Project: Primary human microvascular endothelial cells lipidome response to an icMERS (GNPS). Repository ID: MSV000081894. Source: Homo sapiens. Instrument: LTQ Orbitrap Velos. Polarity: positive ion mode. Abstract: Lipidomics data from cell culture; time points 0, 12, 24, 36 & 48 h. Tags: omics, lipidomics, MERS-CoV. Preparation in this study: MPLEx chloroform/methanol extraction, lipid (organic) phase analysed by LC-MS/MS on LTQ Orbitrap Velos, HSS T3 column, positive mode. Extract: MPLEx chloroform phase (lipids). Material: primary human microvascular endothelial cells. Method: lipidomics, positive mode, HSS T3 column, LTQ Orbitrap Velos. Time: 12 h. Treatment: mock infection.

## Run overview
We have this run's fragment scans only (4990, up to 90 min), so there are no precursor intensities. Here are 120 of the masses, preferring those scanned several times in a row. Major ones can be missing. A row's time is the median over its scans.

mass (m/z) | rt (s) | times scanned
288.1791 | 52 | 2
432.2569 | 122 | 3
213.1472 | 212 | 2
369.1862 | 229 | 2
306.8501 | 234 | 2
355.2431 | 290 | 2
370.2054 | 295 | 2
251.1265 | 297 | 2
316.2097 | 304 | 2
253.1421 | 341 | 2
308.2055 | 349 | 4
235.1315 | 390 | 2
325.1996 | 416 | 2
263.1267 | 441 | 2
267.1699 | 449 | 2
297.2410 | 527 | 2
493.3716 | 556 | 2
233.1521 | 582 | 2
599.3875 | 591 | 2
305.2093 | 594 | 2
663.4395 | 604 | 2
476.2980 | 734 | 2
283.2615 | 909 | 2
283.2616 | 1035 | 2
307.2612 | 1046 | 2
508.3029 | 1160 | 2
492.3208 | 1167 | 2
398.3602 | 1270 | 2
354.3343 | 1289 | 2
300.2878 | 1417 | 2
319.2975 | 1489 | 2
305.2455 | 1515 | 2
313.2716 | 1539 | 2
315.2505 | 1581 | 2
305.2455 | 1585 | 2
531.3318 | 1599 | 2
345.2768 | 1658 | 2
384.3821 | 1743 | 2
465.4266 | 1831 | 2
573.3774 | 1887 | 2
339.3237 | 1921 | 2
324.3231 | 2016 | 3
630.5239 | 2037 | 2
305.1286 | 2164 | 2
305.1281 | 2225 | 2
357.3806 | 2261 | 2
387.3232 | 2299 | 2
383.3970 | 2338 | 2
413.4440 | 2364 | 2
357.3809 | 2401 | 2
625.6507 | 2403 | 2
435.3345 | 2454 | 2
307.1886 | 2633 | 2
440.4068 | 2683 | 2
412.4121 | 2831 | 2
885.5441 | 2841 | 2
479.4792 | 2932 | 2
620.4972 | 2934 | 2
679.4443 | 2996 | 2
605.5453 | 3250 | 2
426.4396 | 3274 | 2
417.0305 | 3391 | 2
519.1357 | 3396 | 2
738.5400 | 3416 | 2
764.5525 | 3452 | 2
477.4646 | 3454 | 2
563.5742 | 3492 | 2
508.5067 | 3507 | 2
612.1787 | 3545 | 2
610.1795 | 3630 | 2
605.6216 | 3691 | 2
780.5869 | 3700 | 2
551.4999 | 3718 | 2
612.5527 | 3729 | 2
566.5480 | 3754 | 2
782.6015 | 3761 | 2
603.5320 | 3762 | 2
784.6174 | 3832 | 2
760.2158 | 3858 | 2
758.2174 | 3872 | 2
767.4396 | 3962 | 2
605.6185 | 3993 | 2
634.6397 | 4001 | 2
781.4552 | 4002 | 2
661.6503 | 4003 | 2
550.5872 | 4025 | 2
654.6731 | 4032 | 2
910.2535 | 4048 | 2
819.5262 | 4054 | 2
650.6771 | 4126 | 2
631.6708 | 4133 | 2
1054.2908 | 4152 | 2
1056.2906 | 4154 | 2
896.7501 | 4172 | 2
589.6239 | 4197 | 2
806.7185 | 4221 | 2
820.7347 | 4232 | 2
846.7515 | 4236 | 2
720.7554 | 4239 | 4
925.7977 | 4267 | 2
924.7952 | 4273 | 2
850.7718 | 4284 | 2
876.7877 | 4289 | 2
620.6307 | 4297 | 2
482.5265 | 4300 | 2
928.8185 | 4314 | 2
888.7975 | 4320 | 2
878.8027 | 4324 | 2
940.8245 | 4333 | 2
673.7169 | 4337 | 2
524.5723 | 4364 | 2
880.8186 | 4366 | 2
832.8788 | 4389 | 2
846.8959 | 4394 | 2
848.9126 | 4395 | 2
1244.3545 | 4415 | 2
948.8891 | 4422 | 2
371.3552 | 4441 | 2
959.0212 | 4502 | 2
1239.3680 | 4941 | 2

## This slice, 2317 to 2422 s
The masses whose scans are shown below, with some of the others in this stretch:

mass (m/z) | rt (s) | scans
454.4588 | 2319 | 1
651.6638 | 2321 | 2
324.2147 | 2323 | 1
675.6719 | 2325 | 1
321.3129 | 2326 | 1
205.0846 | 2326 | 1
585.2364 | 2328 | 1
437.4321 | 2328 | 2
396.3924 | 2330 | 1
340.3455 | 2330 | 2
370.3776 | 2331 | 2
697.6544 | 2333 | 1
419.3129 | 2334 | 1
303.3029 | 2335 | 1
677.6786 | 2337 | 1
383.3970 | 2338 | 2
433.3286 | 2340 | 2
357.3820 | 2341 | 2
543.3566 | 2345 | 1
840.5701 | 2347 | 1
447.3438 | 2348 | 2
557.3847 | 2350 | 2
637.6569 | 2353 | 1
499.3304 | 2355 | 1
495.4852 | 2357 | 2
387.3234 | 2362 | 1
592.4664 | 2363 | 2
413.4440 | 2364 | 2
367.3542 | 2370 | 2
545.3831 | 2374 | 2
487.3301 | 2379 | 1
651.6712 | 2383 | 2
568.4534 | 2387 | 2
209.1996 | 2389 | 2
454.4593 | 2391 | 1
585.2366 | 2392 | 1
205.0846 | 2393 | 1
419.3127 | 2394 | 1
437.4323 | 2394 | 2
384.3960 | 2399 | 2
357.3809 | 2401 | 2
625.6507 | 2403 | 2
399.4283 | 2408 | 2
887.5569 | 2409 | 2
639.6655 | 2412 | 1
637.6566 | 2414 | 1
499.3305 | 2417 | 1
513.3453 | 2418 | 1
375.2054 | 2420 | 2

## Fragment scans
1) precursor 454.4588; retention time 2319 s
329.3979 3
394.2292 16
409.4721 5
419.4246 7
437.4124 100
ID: Best ion formula, uncertain: C29H60NO2+. Some main peaks are unassigned, so the spectrum may be mixed.

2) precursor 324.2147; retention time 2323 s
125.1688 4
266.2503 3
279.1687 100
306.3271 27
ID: Best ion formula, uncertain: C18H30NO4+. This scan alone may not settle the call. Some main peaks are unassigned, so the spectrum may be mixed.

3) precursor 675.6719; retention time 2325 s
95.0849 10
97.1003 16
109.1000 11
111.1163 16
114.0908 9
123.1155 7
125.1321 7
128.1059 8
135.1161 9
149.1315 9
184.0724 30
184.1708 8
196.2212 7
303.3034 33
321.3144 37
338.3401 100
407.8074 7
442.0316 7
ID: Possibly a dimer of the ion at 338.3401. Ranked ion formulas (unconfirmed): C44H87N2O2+, score 0.74. Top candidate: [M+H]+ of C44H86N2O2. Assuming C44H87N2O2+: assigned ions: 338.3401 C22H44NO+, 321.3144 C22H41O+, 303.3034 C22H39+, 149.1315 C11H17+, 135.1161 C10H15+, 128.1059 C7H14NO+, 125.1321 C9H17+, 123.1155 C9H15+, 114.0908 C6H12NO+, 111.1163 C8H15+, 109.1000 C8H13+, 97.1003 C7H13+, 95.0849 C7H11+.

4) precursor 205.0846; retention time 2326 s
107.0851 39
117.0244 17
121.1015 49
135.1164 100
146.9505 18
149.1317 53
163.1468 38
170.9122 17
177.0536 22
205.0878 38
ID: The ion is C12H13O3+. This scan alone may not settle the call.

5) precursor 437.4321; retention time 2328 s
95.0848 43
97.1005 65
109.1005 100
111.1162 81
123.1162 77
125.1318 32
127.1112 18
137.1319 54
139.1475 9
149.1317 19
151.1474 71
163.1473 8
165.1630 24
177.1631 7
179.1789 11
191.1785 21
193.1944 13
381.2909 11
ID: C29H57O2+; most likely C29H56O2 as [M+H]+. No structure assigned. Estimated probability 0.86.
Peak formulas, by exact mass: 95.0848: C7H11+; 97.1005: C7H13+; 109.1005: C8H13+; 111.1162: C8H15+; 123.1162: C9H15+; 125.1318: C9H17+; 127.1112: C8H15O+; 137.1319: C10H17+; 139.1475: C10H19+; 149.1317: C11H17+; 151.1474: C11H19+; 163.1473: C12H19+; 165.1630: C12H21+; 177.1631: C13H21+; 179.1789: C13H23+; 191.1785: C14H23+; 193.1944: C14H25+

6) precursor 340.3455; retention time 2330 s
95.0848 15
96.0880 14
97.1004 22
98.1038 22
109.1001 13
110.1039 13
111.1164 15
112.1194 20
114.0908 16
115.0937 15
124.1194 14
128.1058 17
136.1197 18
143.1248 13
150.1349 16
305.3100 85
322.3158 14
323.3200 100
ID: Precursor loses NH3 to 323.3200, H2O + NH3 to 305.3100. Low-mass fragments fit 114.0908 C6H12NO+, 111.1164 C8H15+, 109.1001 C8H13+, 97.1004 C7H13+, 95.0848 C7H11+.

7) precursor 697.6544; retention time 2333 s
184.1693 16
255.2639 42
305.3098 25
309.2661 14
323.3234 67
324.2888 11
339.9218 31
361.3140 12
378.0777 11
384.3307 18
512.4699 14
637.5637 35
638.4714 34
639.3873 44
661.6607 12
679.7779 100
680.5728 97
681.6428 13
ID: Best ion formula, uncertain: C44H86N2NaO2+. This ion alone may not settle the call. Some main peaks are unassigned, so the spectrum may be mixed.

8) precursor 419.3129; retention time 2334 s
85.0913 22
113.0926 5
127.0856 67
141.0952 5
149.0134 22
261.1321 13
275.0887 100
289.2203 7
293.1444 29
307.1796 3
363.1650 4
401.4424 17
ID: The ion is C26H43O4+. This scan alone may not settle the call. Some main peaks are unassigned, so the spectrum may be mixed.

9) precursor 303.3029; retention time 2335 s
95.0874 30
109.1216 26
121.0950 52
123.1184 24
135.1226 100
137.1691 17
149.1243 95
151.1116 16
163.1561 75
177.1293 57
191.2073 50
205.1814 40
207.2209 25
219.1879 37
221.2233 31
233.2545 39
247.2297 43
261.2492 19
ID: Best ion formula, uncertain: C22H39+. This scan alone may not settle the call. Some main peaks are unassigned, so the spectrum may be mixed.

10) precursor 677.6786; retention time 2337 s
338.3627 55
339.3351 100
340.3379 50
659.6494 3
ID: Best ion formula, uncertain: C44H87N2O2+. The selected precursor is its M+2 isotope peak. Estimated probability 0.68.

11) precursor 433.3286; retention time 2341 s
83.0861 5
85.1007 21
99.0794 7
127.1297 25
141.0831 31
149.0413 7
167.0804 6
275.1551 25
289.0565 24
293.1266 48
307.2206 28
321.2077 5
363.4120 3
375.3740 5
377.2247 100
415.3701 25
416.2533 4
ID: Best ion formula, uncertain: C27H45O4+. This scan alone may not settle the call. Some main peaks are unassigned, so the spectrum may be mixed.

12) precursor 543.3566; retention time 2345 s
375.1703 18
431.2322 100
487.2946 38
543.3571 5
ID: C33H52O4P+; most likely C33H51O4P as [M+H]+. No structure assigned. Estimated probability 0.91.
Ranked candidates for C33H51O4P [M+H]+: CCC(C)OP1(=O)Oc2c(cc(C(C)(C)C)cc2C(C)(C)C)Cc2cc(C(C)(C)C)cc(C(C)(C)C)c2O1 0.14; none of these 0.86
Peak formulas, by exact mass: 375.1703: C21H28O4P+ (loss of C12H24); 431.2322: C25H36O4P+ (loss of C8H16); 487.2946: C29H44O4P+ (loss of C4H8); 543.3571: C33H52O4P+ (precursor)

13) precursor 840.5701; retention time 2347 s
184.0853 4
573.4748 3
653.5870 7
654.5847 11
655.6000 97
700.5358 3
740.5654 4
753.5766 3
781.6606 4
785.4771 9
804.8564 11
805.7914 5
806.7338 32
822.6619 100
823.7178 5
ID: Best ion formula, uncertain: C46H83NO10P+. Some main peaks are unassigned, so the spectrum may be mixed.

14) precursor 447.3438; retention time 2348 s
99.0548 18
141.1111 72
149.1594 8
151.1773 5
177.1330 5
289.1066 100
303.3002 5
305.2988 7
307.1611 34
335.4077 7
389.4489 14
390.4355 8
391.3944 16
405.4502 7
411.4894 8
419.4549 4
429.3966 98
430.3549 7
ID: The ion is C28H47O4+. This scan alone may not settle the call. Some main peaks are unassigned, so the spectrum may be mixed.

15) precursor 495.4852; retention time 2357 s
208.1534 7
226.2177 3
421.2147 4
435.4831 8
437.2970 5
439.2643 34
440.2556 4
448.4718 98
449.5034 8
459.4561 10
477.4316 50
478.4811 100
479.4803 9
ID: The ion is C31H63N2O2+. This scan alone may not settle the call.

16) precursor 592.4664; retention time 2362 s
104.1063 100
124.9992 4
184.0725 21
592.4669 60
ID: [M+H]+ of LPC O-24:1, C32H66NO6P. Estimated probability 0.94.
Peak formulas, by exact mass: 104.1063: C5H14NO+; 184.0725: C5H15NO4P+; 592.4669: C32H67NO6P+ (precursor)

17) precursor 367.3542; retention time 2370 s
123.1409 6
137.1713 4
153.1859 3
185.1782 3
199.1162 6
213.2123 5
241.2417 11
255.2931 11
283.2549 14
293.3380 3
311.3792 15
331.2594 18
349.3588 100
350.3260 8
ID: The ion is C24H47O2+. This scan alone may not settle the call. Some main peaks are unassigned, so the spectrum may be mixed.

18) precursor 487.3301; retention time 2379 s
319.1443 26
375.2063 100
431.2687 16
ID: C30H48O3P+; most likely C30H47O3P as [M+H]+. No structure assigned. Estimated probability 0.98.
Ranked candidates for C30H47O3P [M+H]+: CCP(=O)(Oc1ccc(C(C)(C)C)cc1C(C)(C)C)Oc1ccc(C(C)(C)C)cc1C(C)(C)C (in silico) 0.08; bis(2,4-ditert-butyl-6-methylphenyl) hydrogen phosphite, Cc1cc(C(C)(C)C)cc(C(C)(C)C)c1OP(O)Oc1c(C)cc(C(C)(C)C)cc1C(C)(C)C 0.06; bis(2,4-ditert-butylphenyl) ethyl phosphite, CCOP(Oc1ccc(C(C)(C)C)cc1C(C)(C)C)Oc1ccc(C(C)(C)C)cc1C(C)(C)C 0.04; bis(2,6-ditert-butyl-4-methylphenyl) hydrogen phosphite, Cc1cc(C(C)(C)C)c(OP(O)Oc2c(C(C)(C)C)cc(C)cc2C(C)(C)C)c(C(C)(C)C)c1 0.04; none of these 0.78
Peak formulas, by exact mass: 319.1443: C18H24O3P+ (loss of C12H24); 375.2063: C22H32O3P+ (loss of C8H16); 431.2687: C26H40O3P+ (loss of C4H8)

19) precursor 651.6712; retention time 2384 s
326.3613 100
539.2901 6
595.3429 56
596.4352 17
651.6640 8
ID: The ion is C42H87N2O2+. This scan alone may not settle the call. Some main peaks are unassigned, so the spectrum may be mixed.

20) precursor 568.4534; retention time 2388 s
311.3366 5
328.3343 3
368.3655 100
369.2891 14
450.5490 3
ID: Best ion formula, uncertain: C33H62NO6+. This scan alone may not settle the call.

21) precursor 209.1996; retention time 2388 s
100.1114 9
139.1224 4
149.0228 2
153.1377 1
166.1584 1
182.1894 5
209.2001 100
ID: C13H25N2+; most likely C13H24N2 as [M+H]+. No structure assigned. Estimated probability 0.82.
Peak formulas, by exact mass: 100.1114: C6H14N+ (loss of C7H11N); 139.1224: C8H15N2+ (loss of C5H10); 153.1377: C9H17N2+ (loss of C4H8); 166.1584: C11H20N+ (loss of C2H5N); 182.1894: C12H24N+ (loss of HCN); 209.2001: C13H25N2+ (precursor)

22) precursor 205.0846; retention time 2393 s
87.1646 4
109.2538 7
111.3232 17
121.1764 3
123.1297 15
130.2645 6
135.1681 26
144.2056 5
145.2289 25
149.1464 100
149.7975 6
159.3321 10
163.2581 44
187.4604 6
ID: Best ion formula, uncertain: C12H13O3+. Some main peaks are unassigned, so the spectrum may be mixed.

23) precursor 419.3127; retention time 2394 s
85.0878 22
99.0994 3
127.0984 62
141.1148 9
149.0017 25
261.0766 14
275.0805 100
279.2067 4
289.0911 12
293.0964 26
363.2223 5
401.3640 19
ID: The ion is C26H43O4+. This scan alone may not settle the call. Some main peaks are unassigned, so the spectrum may be mixed.

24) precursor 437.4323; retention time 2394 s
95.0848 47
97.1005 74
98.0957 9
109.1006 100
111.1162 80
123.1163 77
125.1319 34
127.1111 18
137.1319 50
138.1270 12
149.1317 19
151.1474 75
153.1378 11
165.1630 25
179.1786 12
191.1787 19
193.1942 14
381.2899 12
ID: C29H57O2+; most likely C29H56O2 as [M+H]+. No structure assigned. Estimated probability 0.86.
Peak formulas, by exact mass: 95.0848: C7H11+; 97.1005: C7H13+; 109.1006: C8H13+; 111.1162: C8H15+; 123.1163: C9H15+; 125.1319: C9H17+; 127.1111: C8H15O+; 137.1319: C10H17+; 149.1317: C11H17+; 151.1474: C11H19+; 165.1630: C12H21+; 179.1786: C13H23+; 191.1787: C14H23+; 193.1942: C14H25+

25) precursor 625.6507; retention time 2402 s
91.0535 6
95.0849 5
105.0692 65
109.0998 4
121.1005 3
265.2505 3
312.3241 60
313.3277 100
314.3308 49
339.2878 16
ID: Possibly a dimer of the ion at 313.3277. Low-mass fragments fit 105.0692 C8H9+, 91.0535 C7H7+.

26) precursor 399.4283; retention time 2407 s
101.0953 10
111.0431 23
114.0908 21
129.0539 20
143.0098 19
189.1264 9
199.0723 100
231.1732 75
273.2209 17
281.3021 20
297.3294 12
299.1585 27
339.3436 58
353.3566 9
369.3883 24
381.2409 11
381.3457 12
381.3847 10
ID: Low-mass fragments fit 129.0539 C6H9O3+, 114.0908 C6H12NO+.

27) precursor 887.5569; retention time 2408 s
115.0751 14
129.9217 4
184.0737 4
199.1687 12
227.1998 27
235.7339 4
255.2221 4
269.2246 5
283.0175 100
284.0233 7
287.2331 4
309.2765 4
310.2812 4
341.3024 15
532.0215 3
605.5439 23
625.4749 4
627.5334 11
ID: Likely the lipid PI 36:1 (C45H85O13P, [M+Na]+). This scan alone may not settle the call. Estimated probability 0.76.
Peak formulas, by exact mass: 115.0751: C6H11O2+; 199.1687: C12H23O2+; 227.1998: C14H27O2+; 269.2246: C20H29+; 283.0175: C6H13NaO9P+; 287.2331: C18H32NaO+; 341.3024: C21H41O3+; 605.5439: C37H74NaO4+; 627.5334: C41H71O4+

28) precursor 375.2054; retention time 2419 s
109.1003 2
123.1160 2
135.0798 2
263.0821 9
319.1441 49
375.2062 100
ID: Precursor loses C4H8 to 319.1441. Ranked ion formulas (unconfirmed): C22H32O3P+, score 0.52; C21H28FN2O3+, score 0.34; C23H32ClO2+, score 0.12. Assuming C22H32O3P+: fragment formulas: 319.1441 C18H24O3P+, 263.0821 C14H16O3P+, 123.1160 C9H15+.

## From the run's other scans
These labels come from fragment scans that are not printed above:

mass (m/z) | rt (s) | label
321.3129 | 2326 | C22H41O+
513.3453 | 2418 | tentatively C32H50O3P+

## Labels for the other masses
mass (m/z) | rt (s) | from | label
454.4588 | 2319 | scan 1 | tentatively C29H60NO2+ (the spectrum may be mixed)
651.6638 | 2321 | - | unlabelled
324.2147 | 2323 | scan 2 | tentatively C18H30NO4+ (the spectrum may be mixed)
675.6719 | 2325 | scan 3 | unlabelled
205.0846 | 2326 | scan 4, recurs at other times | probably C12H13O3+ (perhaps background, or a peak's tail)
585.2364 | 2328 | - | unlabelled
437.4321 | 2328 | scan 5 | probably C29H56O2 [M+H]+
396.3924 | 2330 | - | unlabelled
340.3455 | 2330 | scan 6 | unlabelled
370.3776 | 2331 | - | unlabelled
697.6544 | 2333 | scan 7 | tentatively C44H86N2NaO2+ (the spectrum may be mixed)
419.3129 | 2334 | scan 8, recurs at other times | probably C26H43O4+ (the spectrum may be mixed) (perhaps background, or a peak's tail)
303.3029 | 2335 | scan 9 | tentatively C22H39+ (the spectrum may be mixed)
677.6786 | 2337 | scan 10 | perhaps an isotope peak of C44H87N2O2+
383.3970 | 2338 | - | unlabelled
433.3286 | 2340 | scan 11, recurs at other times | tentatively C27H45O4+ (the spectrum may be mixed) (perhaps background, or a peak's tail)
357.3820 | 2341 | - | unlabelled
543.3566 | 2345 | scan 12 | probably C33H51O4P [M+H]+
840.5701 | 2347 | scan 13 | tentatively C46H83NO10P+ (the spectrum may be mixed)
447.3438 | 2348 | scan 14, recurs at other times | probably C28H47O4+ (the spectrum may be mixed) (perhaps background, or a peak's tail)
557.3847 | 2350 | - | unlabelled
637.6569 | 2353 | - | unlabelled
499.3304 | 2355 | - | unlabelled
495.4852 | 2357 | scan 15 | probably C31H63N2O2+
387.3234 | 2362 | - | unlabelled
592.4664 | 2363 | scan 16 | LPC O-24:1, C32H66NO6P [M+H]+
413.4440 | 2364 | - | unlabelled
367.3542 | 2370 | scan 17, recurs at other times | probably C24H47O2+ (the spectrum may be mixed) (perhaps background, or a peak's tail)
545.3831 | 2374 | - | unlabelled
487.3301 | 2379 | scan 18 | probably C30H47O3P [M+H]+
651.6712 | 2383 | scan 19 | probably C42H87N2O2+ (the spectrum may be mixed)
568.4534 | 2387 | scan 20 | tentatively C33H62NO6+
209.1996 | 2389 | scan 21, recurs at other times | probably C13H24N2 [M+H]+ (perhaps background, or a peak's tail)
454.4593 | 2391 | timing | probably [M+NH4]+ of the molecule that gives 437.4323 (C29H56O2)
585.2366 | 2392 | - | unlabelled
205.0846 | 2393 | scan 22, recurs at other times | tentatively C12H13O3+ (the spectrum may be mixed) (perhaps background, or a peak's tail)
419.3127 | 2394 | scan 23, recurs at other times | probably C26H43O4+ (the spectrum may be mixed) (perhaps background, or a peak's tail)
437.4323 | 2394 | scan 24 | probably C29H56O2 [M+H]+
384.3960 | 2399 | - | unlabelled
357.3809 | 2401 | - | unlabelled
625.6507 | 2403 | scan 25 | unlabelled
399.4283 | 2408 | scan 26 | unlabelled
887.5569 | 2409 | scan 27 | likely PI 36:1, C45H85O13P [M+Na]+
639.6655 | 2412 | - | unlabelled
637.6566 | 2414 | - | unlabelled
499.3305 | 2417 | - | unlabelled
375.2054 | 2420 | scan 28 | unlabelled

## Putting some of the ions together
- At 2394 s, 2 masses probably come from one molecule, C29H56O2: 437.4323 [M+H]+ and 454.4593 [M+NH4]+.